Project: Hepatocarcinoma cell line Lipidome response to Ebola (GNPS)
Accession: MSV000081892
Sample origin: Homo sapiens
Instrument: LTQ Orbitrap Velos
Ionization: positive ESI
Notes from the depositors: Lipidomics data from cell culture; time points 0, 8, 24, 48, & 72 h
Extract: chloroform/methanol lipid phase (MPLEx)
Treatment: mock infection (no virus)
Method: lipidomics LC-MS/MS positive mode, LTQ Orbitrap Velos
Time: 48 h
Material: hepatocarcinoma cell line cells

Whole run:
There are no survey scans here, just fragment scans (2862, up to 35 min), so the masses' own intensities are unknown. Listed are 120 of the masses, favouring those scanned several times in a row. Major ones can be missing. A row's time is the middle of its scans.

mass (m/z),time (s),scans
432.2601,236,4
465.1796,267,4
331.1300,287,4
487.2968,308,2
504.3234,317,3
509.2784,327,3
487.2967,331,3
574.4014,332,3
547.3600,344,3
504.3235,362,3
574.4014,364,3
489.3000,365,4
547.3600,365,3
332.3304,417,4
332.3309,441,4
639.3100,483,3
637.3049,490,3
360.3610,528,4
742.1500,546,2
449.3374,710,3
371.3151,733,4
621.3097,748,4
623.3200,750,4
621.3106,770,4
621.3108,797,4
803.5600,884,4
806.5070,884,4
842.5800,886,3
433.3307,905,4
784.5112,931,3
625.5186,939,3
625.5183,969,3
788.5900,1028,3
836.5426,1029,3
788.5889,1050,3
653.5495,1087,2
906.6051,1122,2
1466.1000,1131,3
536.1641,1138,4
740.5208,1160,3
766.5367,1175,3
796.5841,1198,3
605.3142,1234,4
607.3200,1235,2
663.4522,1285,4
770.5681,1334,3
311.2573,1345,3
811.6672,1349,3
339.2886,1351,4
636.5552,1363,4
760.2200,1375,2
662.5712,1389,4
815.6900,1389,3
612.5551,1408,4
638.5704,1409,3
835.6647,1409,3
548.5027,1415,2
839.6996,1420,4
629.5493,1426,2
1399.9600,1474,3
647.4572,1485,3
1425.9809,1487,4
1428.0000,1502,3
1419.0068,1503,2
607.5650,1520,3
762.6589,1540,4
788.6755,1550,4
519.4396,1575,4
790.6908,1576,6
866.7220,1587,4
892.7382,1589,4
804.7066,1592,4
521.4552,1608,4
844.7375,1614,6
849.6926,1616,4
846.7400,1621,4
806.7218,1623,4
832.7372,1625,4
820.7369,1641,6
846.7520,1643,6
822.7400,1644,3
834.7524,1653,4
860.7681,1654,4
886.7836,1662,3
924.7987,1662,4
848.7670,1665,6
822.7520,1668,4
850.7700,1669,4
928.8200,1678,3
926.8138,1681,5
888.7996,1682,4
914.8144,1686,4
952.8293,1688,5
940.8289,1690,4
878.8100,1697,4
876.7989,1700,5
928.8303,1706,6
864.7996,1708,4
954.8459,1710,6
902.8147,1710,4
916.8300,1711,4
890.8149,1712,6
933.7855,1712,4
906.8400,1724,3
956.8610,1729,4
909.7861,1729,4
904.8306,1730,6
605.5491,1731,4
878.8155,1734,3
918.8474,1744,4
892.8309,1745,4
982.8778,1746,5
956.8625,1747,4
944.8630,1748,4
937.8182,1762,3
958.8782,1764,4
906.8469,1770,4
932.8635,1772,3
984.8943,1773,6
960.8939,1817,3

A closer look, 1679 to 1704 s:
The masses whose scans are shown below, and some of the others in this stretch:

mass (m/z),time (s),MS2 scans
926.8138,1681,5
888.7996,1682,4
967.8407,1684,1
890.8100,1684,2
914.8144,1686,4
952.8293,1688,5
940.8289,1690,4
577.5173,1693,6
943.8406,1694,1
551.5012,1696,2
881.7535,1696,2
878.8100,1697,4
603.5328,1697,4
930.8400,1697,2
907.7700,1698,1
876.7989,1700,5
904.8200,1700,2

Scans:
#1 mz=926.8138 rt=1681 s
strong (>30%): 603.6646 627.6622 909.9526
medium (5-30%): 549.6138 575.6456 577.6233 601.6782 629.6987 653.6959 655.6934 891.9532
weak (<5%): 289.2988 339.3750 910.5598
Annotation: Best ion formula, uncertain: C59H108NO6+. A better scan would help confirm this.

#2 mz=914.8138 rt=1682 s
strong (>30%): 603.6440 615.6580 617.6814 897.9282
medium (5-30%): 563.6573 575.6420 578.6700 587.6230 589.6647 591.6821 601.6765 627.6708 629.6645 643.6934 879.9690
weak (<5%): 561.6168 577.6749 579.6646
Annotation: Best ion formula, uncertain: C58H108NO6+.

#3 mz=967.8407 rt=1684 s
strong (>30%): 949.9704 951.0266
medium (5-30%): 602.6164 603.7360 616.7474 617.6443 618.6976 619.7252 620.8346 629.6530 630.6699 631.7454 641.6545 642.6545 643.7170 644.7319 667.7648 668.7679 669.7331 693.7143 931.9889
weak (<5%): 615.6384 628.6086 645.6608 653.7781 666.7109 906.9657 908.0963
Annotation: Best ion formula, uncertain: C61H111N2O6+. This ion alone may not settle the call. Much of the strong signal is not assigned to this ion.

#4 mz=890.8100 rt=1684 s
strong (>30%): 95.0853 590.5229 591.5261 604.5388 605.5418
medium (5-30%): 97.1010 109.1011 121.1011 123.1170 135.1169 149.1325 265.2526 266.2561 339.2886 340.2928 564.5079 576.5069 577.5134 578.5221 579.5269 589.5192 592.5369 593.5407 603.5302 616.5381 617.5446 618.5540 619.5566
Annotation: Best ion formula, uncertain: C56H106NO6+. What was isolated is the M+2 isotope of that ion.

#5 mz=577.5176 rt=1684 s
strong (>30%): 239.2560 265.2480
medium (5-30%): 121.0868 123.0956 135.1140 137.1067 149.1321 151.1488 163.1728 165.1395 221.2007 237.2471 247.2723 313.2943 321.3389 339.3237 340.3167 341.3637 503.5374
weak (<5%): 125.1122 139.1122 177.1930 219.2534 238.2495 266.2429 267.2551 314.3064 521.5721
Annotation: Best ion formula, uncertain: C37H69O4+. A better scan would help confirm this. Much of the strong signal is not assigned to this ion.

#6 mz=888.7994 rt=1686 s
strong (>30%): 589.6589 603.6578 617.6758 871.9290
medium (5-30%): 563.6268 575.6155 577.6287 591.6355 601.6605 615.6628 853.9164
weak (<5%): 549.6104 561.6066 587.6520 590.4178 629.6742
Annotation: Best ion formula, uncertain: C56H106NO6+. A better scan would help confirm this.

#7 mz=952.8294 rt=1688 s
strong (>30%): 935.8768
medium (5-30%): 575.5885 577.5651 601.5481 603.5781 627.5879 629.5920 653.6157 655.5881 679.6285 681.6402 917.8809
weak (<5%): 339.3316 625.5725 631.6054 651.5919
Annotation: Best ion formula, uncertain: C61H110NO6+.

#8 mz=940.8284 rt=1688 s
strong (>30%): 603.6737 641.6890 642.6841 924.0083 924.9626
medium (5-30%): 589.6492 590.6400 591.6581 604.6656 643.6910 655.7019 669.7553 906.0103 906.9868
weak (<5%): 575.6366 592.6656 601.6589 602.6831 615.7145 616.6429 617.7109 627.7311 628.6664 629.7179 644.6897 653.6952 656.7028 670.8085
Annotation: Best ion formula, uncertain: C60H110NO6+. A better scan would help confirm this. Much of the strong signal is not assigned to this ion.

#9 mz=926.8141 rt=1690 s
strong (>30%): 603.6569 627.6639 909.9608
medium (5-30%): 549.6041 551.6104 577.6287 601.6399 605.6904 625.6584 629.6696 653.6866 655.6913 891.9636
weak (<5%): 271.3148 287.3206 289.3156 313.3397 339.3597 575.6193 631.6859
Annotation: Best ion formula, uncertain: C59H108NO6+. A better scan would help confirm this.

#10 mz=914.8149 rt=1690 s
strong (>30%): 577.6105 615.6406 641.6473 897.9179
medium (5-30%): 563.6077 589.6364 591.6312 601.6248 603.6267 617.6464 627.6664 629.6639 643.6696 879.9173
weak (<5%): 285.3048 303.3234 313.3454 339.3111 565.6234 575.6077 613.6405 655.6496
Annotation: Best ion formula, uncertain: C58H108NO6+.

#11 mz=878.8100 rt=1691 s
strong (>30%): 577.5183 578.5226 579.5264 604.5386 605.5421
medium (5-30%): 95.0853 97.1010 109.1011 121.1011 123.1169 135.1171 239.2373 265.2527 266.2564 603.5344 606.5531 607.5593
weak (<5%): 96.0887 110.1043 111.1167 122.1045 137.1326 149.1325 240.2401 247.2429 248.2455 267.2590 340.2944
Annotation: Best ion formula, uncertain: C55H106NO6+. What was isolated is the M+2 isotope of that ion.

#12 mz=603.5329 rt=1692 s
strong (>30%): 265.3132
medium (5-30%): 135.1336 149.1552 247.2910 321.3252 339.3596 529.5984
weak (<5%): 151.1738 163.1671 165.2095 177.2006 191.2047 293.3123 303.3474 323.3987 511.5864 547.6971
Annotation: Best ion formula, uncertain: C39H71O4+. A better scan would help confirm this. Much of the strong signal is not assigned to this ion.

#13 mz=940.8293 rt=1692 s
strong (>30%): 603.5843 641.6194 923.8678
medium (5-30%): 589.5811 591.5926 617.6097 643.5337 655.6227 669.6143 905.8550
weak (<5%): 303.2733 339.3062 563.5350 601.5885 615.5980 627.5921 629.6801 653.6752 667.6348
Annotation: The ion is C60H110NO6+. A better scan would help confirm this. Much of the strong signal is not assigned to this ion.

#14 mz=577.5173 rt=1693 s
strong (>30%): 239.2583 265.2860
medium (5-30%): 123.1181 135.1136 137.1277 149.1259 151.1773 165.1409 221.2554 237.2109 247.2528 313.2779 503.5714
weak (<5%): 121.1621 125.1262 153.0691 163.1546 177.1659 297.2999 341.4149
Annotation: Best ion formula, uncertain: C37H69O4+. A better scan would help confirm this. Much of the strong signal is not assigned to this ion.

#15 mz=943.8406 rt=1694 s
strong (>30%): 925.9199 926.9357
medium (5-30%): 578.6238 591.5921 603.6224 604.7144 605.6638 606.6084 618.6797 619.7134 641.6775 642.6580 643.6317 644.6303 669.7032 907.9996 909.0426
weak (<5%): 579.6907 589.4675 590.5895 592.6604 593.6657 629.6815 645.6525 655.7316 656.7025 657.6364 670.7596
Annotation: Best ion formula, uncertain: C59H111N2O6+. This ion alone may not settle the call. Much of the strong signal is not assigned to this ion.

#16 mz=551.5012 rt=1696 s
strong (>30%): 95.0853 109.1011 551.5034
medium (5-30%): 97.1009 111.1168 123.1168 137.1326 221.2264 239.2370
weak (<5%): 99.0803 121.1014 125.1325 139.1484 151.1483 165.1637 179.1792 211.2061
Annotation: The ion is C35H67O4+. (p = 1.00). Class: Glycerolipids.
Peak assignments:
- 95.0853 = C7H11+
- 97.1009 = C7H13+
- 109.1011 = C8H13+
- 111.1168 = C8H15+
- 123.1168 = C9H15+
- 125.1325 = C9H17+
- 137.1326 = C10H17+
- 151.1483 = C11H19+
- 165.1637 = C12H21+
- 221.2264 = C16H29+
- 239.2370 = C16H31O+
- 551.5034 = C35H67O4+ (precursor)

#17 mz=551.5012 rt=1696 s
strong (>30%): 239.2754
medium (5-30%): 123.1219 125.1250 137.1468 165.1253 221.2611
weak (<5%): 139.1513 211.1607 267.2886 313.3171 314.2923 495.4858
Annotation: The ion is C35H67O4+. A better scan would help confirm this.

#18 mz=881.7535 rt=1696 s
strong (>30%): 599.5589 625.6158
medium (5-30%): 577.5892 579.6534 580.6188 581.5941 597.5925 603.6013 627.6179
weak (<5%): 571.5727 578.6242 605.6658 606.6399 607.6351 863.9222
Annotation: Likely formula C55H102O6 ([M+Na]+, ion C55H102NaO6+). (p = 0.90). Class: Glycerolipids. A better scan would help confirm this.
Peak assignments:
- 597.5925 = C40H78NaO+
- 599.5589 = C37H75O5+
- 625.6158 = C40H81O4+

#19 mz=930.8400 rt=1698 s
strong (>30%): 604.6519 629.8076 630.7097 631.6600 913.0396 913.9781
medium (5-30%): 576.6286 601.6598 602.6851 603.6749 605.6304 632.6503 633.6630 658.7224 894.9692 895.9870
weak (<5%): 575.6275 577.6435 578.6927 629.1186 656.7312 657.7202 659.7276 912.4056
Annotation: Best ion formula, uncertain: C59H110NO6+. What was isolated is the M+2 isotope of that ion.

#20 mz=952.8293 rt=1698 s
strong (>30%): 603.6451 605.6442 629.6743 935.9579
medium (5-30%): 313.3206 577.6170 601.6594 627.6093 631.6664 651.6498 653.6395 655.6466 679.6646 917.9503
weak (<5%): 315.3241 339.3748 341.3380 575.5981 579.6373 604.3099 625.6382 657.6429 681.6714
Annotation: Best ion formula, uncertain: C61H110NO6+. A better scan would help confirm this.

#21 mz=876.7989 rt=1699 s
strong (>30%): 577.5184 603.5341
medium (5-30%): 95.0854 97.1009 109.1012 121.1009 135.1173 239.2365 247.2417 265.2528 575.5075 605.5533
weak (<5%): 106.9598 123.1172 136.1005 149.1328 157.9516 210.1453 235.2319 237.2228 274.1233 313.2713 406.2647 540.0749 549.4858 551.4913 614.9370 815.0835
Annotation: Appears at about the same time as scan 18, and together they fit one molecule, C55H102O6, as [M+Na]+ there and [M+NH4]+ here. triacylglycerol; TG 52:2; C55H102O6; [M+NH4]+.
Peak assignments:
- 95.0854 = C7H11+
- 97.1009 = C7H13+
- 109.1012 = C8H13+
- 121.1009 = C9H13+
- 135.1173 = C10H15+
- 239.2365 = C16H31O+
- 247.2417 = C18H31+
- 265.2528 = C18H33O+
- 577.5184 = C37H69O4+
- 603.5341 = C39H71O4+
- 605.5533 = C39H73O4+

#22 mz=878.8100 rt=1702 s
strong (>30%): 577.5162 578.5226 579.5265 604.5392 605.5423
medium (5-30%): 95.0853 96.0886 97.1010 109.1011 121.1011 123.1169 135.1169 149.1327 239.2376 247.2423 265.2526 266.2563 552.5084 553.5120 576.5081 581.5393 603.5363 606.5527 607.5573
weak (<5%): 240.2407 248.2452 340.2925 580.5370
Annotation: Best ion formula, uncertain: C55H106NO6+. What was isolated is the M+2 isotope of that ion.

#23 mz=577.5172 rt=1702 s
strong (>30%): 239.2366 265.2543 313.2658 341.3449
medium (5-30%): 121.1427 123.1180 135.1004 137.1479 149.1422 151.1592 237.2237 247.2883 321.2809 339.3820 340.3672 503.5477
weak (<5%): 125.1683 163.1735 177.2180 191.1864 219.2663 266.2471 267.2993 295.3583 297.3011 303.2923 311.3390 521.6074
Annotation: Best ion formula, uncertain: C37H69O4+.

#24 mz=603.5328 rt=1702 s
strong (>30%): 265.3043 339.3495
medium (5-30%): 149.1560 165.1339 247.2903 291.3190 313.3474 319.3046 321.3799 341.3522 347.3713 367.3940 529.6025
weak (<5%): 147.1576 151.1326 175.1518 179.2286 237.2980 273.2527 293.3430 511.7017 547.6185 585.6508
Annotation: Best ion formula, uncertain: C39H71O4+. Much of the strong signal is not assigned to this ion.

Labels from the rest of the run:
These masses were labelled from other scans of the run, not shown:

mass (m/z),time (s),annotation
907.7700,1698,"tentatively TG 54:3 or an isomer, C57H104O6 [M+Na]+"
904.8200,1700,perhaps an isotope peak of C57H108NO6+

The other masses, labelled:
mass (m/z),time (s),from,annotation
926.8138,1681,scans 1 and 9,tentatively C59H108NO6+
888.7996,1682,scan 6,tentatively C56H106NO6+
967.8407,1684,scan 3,tentatively C61H111N2O6+ (the spectrum may be mixed)
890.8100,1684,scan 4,perhaps an isotope peak of C56H106NO6+
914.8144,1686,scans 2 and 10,tentatively C58H108NO6+
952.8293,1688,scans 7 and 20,tentatively C61H110NO6+
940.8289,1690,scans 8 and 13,tentatively C60H110NO6+ (the spectrum may be mixed)
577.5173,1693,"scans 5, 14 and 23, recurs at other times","tentatively C37H69O4+ (the spectrum may be mixed) (perhaps background, or a peak's tail)"
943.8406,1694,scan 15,tentatively C59H111N2O6+ (the spectrum may be mixed)
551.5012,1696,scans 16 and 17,C35H67O4+
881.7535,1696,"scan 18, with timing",probably [M+Na]+ of the molecule that gives 876.7989 (TG 52:2)
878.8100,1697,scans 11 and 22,perhaps an isotope peak of C55H106NO6+
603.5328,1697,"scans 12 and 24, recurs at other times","tentatively C39H71O4+ (the spectrum may be mixed) (perhaps background, or a peak's tail)"
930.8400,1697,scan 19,perhaps an isotope peak of C59H110NO6+
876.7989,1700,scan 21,"TG 52:2, C55H102O6 [M+NH4]+"

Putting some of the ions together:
- At 1700 s, 2 masses probably come from one molecule, TG 52:2 (C55H102O6): 876.7989 [M+NH4]+ and 881.7535 [M+Na]+.